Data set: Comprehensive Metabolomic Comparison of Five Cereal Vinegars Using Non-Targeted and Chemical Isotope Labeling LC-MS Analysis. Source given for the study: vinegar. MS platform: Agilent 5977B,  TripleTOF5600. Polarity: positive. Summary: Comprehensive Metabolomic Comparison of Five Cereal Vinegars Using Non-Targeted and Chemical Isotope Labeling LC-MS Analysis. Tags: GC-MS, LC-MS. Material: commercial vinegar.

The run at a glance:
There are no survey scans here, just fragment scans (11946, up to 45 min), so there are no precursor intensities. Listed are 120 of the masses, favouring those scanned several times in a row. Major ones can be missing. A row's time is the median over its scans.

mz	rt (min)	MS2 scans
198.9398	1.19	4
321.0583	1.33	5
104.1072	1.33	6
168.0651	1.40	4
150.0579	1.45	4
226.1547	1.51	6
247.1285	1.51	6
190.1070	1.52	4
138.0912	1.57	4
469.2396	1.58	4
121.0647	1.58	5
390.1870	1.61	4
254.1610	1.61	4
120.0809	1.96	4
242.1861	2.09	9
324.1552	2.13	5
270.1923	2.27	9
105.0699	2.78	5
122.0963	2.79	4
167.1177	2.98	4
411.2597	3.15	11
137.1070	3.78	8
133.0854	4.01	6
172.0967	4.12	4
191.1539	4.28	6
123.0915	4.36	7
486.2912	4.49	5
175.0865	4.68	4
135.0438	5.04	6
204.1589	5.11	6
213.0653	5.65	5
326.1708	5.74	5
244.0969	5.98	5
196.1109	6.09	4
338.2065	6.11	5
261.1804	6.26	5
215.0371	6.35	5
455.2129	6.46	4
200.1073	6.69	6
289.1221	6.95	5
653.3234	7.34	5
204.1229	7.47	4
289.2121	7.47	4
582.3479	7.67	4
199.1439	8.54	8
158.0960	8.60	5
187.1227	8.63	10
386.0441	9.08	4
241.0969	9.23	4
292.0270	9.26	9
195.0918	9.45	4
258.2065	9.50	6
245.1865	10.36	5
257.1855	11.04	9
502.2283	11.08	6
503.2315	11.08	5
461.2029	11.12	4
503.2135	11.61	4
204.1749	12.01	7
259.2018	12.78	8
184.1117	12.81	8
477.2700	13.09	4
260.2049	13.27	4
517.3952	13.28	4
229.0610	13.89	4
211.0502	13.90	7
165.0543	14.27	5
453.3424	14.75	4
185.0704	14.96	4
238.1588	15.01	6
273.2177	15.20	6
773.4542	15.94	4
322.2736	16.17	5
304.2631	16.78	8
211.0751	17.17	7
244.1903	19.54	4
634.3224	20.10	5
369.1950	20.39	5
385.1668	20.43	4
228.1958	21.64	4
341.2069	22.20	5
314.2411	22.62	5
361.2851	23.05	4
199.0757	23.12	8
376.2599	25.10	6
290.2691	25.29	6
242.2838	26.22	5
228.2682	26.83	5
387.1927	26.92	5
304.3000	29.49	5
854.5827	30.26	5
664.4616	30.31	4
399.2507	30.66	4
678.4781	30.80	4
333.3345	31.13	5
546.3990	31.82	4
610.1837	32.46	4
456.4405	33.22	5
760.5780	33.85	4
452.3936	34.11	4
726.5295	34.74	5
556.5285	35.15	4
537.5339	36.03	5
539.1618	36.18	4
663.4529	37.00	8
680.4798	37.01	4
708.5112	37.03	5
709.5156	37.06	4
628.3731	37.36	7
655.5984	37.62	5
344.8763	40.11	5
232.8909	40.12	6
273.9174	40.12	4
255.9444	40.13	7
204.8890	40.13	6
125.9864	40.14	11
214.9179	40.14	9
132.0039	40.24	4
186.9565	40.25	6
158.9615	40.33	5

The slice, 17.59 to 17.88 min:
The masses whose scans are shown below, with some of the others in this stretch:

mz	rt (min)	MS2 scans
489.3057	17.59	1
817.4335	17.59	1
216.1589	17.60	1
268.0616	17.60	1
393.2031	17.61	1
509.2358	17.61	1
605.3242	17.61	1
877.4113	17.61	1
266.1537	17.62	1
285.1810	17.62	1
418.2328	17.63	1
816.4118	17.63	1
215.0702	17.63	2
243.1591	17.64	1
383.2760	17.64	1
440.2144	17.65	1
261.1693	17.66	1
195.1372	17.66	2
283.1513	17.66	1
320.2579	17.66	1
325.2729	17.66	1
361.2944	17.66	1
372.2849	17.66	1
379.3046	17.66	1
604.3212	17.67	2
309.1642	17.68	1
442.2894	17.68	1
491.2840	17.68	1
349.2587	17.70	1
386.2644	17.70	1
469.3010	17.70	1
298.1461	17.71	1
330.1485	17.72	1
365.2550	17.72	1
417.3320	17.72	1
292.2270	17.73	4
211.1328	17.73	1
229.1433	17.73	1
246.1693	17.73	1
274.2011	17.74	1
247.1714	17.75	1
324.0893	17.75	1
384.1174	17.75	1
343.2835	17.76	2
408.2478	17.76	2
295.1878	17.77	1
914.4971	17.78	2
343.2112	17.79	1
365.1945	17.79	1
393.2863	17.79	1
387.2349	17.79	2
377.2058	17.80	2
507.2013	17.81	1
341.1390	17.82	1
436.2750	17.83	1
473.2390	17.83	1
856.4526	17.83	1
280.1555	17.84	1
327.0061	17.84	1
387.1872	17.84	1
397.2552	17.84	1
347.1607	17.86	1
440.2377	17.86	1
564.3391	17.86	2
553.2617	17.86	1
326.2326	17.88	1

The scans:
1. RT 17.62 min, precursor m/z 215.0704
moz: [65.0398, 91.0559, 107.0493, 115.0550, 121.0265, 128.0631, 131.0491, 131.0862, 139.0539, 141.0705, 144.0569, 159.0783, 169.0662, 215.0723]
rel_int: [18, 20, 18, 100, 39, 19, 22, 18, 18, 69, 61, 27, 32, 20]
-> Composition C13H11O3+; not identified further.
Peak formulas, by exact mass: m/z 65.0398 C5H5+; m/z 107.0493 C7H7O+; m/z 115.0550 C9H7+; m/z 128.0631 C10H8+•; m/z 131.0491 C9H7O+ (C4H4O2 lost); m/z 131.0862 C10H11+ (C3O3 lost); m/z 139.0539 C11H7+ (C2H4O3 lost); m/z 141.0705 C11H9+ (C2H2O3 lost); m/z 144.0569 C10H8O+•; m/z 169.0662 C12H9O+ (CH2O2 lost); m/z 215.0723 C13H11O3+ precursor

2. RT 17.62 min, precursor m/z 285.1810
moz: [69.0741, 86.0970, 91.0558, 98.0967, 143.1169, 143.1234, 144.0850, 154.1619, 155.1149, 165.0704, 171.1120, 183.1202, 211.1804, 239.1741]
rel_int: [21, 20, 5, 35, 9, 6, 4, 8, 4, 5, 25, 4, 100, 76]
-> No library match. Formula: undetermined. Mass differences fit C2H2O3 to 211.1804. Small ions: 98.0967 C6H12N+, 86.0970 C5H12N+.

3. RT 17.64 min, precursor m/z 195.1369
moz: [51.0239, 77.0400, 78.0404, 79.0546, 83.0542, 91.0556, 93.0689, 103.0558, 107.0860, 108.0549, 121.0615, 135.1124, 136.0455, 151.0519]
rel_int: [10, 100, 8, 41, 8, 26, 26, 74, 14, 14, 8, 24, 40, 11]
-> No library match. Formula: undetermined. Small ions: 107.0860 C8H11+, 79.0546 C6H7+.

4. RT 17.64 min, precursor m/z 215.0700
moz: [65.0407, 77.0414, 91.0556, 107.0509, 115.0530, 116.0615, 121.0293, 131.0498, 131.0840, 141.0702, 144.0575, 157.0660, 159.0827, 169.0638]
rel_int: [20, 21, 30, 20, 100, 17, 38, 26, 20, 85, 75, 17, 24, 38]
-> C13H11O3+; most likely C13H10O3 as [M+H]+. No structure assigned.
Peak formulas, by exact mass: m/z 91.0556 C7H7+; m/z 116.0615 C9H8+•; m/z 121.0293 C7H5O2+ (C6H6O lost); m/z 131.0498 C9H7O+ (C4H4O2 lost); m/z 141.0702 C11H9+ (C2H2O3 lost); m/z 144.0575 C10H8O+•; m/z 157.0660 C11H9O+ (C2H2O2 lost)

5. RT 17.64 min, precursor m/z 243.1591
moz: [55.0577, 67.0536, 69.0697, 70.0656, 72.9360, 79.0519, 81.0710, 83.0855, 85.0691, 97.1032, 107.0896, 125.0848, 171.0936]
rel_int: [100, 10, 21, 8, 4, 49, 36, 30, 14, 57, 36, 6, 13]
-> C13H23O4+; most likely C13H22O4 as [M+H]+. No structure assigned. Much of the strong signal is not assigned to this ion.

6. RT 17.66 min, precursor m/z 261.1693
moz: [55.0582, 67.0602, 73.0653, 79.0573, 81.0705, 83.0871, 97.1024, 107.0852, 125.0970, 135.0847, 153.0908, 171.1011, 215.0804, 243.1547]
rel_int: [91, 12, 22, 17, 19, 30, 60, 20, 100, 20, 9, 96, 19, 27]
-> C13H25O5+; most likely C13H24O5 as [M+H]+. No structure assigned. Class: Hydroxy acids and derivatives.
Structure candidates for C13H24O5 [M+H]+, most likely first: 9-(4-hydroxybutoxy)-9-oxononanoic acid, O=C(O)CCCCCCCC(=O)OCCCCO 0.34; 9-(3-hydroxybutoxy)-9-oxononanoic acid, CC(O)CCOC(=O)CCCCCCCC(=O)O 0.08; none of these 0.58
Peak formulas, by exact mass: m/z 73.0653 C4H9O+; m/z 81.0705 C6H9+; m/z 97.1024 C7H13+; m/z 107.0852 C8H11+; m/z 125.0970 C8H13O+; m/z 171.1011 C9H15O3+ (C4H10O2 lost)

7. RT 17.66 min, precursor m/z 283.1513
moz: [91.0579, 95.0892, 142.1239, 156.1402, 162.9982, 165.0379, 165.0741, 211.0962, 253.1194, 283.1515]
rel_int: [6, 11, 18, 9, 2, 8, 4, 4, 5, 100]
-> Comes out with scan 6, and the two masses fit one molecule, C13H24O5, as [M+H]+ there and [M+Na]+ here. So this ion is probably C13H24NaO5+.

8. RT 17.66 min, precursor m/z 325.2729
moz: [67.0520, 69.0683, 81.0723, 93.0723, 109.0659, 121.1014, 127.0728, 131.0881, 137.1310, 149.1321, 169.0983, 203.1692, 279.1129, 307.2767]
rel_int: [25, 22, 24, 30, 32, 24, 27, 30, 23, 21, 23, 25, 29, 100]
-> Ion formula probably C20H37O3+. Much of the strong signal is not assigned to this ion.

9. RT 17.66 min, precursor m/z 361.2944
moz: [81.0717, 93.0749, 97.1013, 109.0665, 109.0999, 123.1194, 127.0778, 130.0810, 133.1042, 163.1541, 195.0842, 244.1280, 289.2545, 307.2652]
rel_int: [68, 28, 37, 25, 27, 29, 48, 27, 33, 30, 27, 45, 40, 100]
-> Ion formula probably C20H41O5+. Much of the strong signal is not assigned to this ion.

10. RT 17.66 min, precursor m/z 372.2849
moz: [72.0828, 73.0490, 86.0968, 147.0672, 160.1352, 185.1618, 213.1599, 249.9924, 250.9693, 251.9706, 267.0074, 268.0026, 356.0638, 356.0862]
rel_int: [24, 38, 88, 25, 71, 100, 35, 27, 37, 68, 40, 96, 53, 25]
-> C19H38N3O4+; most likely C19H37N3O4 as [M+H]+. No structure assigned. Much of the strong signal is not assigned to this ion.

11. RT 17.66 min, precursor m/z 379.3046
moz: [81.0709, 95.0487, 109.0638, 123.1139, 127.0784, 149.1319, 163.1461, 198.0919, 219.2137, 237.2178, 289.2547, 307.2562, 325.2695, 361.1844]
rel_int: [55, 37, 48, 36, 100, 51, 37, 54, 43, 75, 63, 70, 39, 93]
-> Ion formula probably C20H43O6+. Another ion of the same compound would help confirm this. Much of the strong signal is not assigned to this ion.

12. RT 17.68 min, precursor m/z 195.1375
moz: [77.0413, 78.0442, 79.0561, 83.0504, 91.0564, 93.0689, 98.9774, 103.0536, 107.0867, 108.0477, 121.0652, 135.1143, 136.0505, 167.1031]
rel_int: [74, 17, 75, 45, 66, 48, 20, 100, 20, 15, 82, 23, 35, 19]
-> Ion formula probably C12H19O2+. This spectrum alone may not be enough to confirm it. Much of the strong signal is not assigned to this ion.

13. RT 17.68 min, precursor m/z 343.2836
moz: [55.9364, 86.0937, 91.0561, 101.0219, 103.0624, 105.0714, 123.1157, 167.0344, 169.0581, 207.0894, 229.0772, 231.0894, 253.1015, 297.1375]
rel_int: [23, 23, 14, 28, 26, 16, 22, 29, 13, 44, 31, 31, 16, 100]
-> Ion formula probably C20H39O4+. Another ion of the same compound would help confirm this. Much of the strong signal is not assigned to this ion.

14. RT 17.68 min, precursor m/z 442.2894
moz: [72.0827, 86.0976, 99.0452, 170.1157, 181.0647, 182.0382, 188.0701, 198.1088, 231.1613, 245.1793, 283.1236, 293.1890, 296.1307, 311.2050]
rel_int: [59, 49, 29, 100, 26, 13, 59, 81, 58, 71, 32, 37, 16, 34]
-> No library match. Formula: undetermined. Small ions: 99.0452 C5H7O2+, 86.0976 C5H12N+.

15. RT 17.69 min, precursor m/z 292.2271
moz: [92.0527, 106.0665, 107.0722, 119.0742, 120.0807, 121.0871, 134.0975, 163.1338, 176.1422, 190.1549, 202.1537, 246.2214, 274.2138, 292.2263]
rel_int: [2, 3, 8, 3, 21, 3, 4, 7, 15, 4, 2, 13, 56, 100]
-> Ion formula probably C18H30NO2+. This scan alone may not settle the call.

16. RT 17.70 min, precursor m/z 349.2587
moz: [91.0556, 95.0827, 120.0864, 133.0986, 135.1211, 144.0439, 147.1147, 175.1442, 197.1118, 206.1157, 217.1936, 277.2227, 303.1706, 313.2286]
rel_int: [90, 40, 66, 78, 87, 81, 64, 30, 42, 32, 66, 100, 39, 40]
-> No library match. Formula: undetermined.

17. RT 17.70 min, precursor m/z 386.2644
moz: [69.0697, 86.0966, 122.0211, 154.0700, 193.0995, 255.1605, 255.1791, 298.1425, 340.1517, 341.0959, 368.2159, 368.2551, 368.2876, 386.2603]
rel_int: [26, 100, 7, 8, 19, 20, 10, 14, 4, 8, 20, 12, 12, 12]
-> Ion formula probably C19H36N3O5+.
Peak formulas, by exact mass: m/z 69.0697 C5H9+; m/z 86.0966 C5H12N+; m/z 255.1605 C14H23O4+; m/z 368.2551 C19H34N3O4+ (H2O lost)

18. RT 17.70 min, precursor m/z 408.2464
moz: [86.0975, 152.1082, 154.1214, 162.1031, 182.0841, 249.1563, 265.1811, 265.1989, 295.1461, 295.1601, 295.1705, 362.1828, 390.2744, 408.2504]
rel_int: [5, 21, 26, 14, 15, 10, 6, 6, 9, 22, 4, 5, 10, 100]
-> Ion formula probably C19H35N3NaO5+. Another ion of the same compound would help confirm this.
Peak formulas, by exact mass: m/z 86.0975 C5H12N+; m/z 152.1082 C9H14NO+; m/z 154.1214 C7H17NNaO+; m/z 162.1031 C9H12N3+; m/z 182.0841 C12H10N2+•; m/z 249.1563 C12H22N2NaO2+; m/z 265.1811 C16H25O3+; m/z 408.2504 C19H35N3NaO5+ precursor

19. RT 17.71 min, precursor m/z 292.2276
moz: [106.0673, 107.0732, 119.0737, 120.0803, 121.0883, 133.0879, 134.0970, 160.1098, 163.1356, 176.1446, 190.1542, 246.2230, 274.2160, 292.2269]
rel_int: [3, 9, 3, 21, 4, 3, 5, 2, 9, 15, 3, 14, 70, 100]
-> C18H30NO2+; most likely C18H29NO2 as [M+H]+. No structure assigned.
Peak formulas, by exact mass: m/z 107.0732 C7H9N+•; m/z 120.0803 C8H10N+; m/z 134.0970 C9H12N+; m/z 163.1356 C11H17N+•; m/z 176.1446 C12H18N+; m/z 246.2230 C17H28N+ (CH2O2 lost); m/z 274.2160 C18H28NO+ (H2O lost); m/z 292.2269 C18H30NO2+ precursor

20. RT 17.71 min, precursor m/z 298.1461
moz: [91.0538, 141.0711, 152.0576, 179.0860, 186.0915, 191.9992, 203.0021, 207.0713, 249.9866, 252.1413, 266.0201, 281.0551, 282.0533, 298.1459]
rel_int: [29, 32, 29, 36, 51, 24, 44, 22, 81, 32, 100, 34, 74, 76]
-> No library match. Formula: undetermined. Mass differences fit CH2O2 to 252.1413. Small ions: 141.0711 C11H9+, 91.0538 C7H7+.

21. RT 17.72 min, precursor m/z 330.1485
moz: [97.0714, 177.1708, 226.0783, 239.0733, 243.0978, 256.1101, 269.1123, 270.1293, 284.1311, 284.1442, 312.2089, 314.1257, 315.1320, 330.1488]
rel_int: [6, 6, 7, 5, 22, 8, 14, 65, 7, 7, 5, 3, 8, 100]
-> C22H20NO2+; most likely C22H19NO2 as [M+H]+. No structure assigned.
Peak formulas, by exact mass: m/z 226.0783 C18H10+•; m/z 270.1293 C20H16N+ (C2H4O2 lost); m/z 284.1442 C21H18N+ (CH2O2 lost); m/z 330.1488 C22H20NO2+ precursor

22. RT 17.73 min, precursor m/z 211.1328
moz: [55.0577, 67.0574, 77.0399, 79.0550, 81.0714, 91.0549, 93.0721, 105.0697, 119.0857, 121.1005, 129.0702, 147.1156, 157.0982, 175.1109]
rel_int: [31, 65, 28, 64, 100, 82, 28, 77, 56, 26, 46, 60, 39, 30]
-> Composition C12H19O3+; not identified further. Another ion of the same compound would help confirm this.

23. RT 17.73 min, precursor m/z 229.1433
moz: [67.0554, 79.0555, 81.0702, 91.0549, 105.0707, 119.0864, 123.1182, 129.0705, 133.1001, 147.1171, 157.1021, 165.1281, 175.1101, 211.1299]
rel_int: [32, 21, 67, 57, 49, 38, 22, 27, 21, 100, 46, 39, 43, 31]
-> C12H21O4+; most likely C12H20O4 as [M+H]+. No structure assigned.
Peak formulas, by exact mass: m/z 67.0554 C5H7+; m/z 79.0555 C6H7+; m/z 81.0702 C6H9+; m/z 91.0549 C7H7+; m/z 105.0707 C8H9+; m/z 119.0864 C9H11+; m/z 123.1182 C9H15+; m/z 129.0705 C10H9+; m/z 147.1171 C11H15+; m/z 157.1021 C12H13+; m/z 165.1281 C11H17O+ (CH2O2 + H2O lost)

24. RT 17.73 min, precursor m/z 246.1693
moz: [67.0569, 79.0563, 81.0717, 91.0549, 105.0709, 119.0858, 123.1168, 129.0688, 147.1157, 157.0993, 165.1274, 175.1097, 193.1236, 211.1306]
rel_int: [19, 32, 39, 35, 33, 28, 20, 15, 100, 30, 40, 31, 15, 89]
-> Comes out with scan 23, and the two masses fit one molecule, C12H20O4, as [M+H]+ there and [M+NH4]+ here. The ion is then C12H24NO4+.

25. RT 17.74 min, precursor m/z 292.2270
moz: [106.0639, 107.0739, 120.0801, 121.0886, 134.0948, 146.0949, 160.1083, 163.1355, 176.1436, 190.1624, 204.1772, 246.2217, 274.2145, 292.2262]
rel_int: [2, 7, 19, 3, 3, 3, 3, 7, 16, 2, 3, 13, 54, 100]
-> C18H30NO2+; most likely C18H29NO2 as [M+H]+. No structure assigned.
Peak formulas, by exact mass: m/z 107.0739 C7H9N+•; m/z 120.0801 C8H10N+; m/z 163.1355 C11H17N+•; m/z 176.1436 C12H18N+; m/z 246.2217 C17H28N+ (CH2O2 lost); m/z 292.2262 C18H30NO2+ precursor

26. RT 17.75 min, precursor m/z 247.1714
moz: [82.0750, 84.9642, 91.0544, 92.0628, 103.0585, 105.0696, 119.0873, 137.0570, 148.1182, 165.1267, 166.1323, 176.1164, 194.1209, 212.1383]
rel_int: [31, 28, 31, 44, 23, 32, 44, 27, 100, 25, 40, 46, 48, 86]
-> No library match. Formula: undetermined. Small ions: 91.0544 C7H7+.

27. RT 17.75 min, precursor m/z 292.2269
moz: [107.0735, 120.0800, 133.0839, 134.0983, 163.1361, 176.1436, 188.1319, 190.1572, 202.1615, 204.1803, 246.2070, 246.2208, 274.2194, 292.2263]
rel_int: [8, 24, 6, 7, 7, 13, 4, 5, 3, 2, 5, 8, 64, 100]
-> Ion formula probably C18H30NO2+. This scan alone may not settle the call.

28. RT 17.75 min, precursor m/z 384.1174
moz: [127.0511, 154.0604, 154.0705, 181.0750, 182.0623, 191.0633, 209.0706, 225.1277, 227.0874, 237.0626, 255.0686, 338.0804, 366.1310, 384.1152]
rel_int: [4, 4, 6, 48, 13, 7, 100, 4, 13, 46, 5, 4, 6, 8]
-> C19H18N3O6+; most likely C19H17N3O6 as [M+H]+. No structure assigned. Class: Carboxylic acids and derivatives.
Structure candidates for C19H17N3O6 [M+H]+, most likely first: CC(=O)c1nc(C(=O)NC(CCC(=O)O)C(=O)O)cc2c1[nH]c1ccccc12 0.48; none of these 0.52
Peak formulas, by exact mass: m/z 127.0511 C5H7N2O2+; m/z 181.0750 C9H11NO3+•; m/z 209.0706 C13H9N2O+; m/z 227.0874 C18H11+; m/z 237.0626 C11H11NO5+•

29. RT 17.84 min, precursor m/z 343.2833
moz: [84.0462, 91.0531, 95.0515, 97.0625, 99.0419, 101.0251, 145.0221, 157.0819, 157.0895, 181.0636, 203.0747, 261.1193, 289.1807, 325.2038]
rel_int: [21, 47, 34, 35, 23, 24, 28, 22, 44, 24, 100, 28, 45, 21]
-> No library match. Formula: undetermined.

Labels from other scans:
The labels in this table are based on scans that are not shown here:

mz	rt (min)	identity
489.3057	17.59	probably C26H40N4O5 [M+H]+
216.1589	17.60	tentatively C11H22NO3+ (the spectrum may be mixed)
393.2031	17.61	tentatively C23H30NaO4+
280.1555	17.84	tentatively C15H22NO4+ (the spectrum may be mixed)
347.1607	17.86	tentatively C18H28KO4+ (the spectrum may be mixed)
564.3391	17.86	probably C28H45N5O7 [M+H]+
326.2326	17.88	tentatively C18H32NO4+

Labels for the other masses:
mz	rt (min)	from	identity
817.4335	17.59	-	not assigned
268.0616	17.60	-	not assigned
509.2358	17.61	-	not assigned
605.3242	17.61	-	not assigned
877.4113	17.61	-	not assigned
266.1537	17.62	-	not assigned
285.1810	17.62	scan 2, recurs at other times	not assigned (perhaps background, or a peak's tail)
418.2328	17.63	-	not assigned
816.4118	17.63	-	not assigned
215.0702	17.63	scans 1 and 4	probably C13H10O3 [M+H]+
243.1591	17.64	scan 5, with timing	probably [M+H-H2O]+ of the molecule that gives 261.1693 (C13H24O5)
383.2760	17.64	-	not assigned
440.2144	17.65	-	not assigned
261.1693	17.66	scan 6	probably C13H24O5 [M+H]+
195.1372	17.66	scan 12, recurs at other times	tentatively C12H19O2+ (the spectrum may be mixed) (perhaps background, or a peak's tail)
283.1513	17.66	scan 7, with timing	probably [M+Na]+ of the molecule that gives 261.1693 (C13H24O5)
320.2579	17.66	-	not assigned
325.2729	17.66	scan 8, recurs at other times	tentatively C20H37O3+ (the spectrum may be mixed) (perhaps background, or a peak's tail)
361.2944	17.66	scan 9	tentatively C20H41O5+ (the spectrum may be mixed)
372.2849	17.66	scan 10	probably C19H37N3O4 [M+H]+ (the spectrum may be mixed)
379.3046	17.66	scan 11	tentatively C20H43O6+ (the spectrum may be mixed)
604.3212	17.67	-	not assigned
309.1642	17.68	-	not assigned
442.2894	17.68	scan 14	not assigned
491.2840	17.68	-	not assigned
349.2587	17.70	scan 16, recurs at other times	not assigned (perhaps background, or a peak's tail)
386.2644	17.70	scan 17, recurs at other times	tentatively C19H36N3O5+ (perhaps background, or a peak's tail)
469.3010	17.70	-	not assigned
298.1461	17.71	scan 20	not assigned
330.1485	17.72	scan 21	probably C22H19NO2 [M+H]+
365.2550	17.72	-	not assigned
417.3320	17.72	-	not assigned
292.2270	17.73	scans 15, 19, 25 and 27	probably C18H29NO2 [M+H]+
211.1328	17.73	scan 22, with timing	probably [M+H-H2O]+ of the molecule that gives 229.1433 (C12H20O4)
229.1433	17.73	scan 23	probably C12H20O4 [M+H]+
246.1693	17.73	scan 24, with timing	probably [M+NH4]+ of the molecule that gives 229.1433 (C12H20O4)
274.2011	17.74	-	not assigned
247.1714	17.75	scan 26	not assigned
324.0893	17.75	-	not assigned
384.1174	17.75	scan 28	probably C19H17N3O6 [M+H]+
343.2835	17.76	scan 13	tentatively C20H39O4+ (the spectrum may be mixed)
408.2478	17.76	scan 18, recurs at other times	tentatively C19H35N3NaO5+ (perhaps background, or a peak's tail)
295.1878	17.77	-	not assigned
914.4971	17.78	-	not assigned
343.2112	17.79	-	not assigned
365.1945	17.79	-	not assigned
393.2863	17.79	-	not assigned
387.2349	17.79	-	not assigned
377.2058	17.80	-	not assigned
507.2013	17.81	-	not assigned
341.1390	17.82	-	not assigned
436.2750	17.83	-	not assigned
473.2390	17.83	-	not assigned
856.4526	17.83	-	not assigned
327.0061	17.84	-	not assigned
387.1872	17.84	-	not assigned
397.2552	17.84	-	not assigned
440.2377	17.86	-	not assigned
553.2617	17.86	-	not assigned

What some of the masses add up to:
- At 17.66 min, 3 masses probably come from one molecule, C13H24O5: 261.1693 [M+H]+, 283.1513 [M+Na]+ and 243.1591 [M+H-H2O]+.
- At 17.73 min, 3 masses probably come from one molecule, C12H20O4: 229.1433 [M+H]+, 246.1693 [M+NH4]+ and 211.1328 [M+H-H2O]+.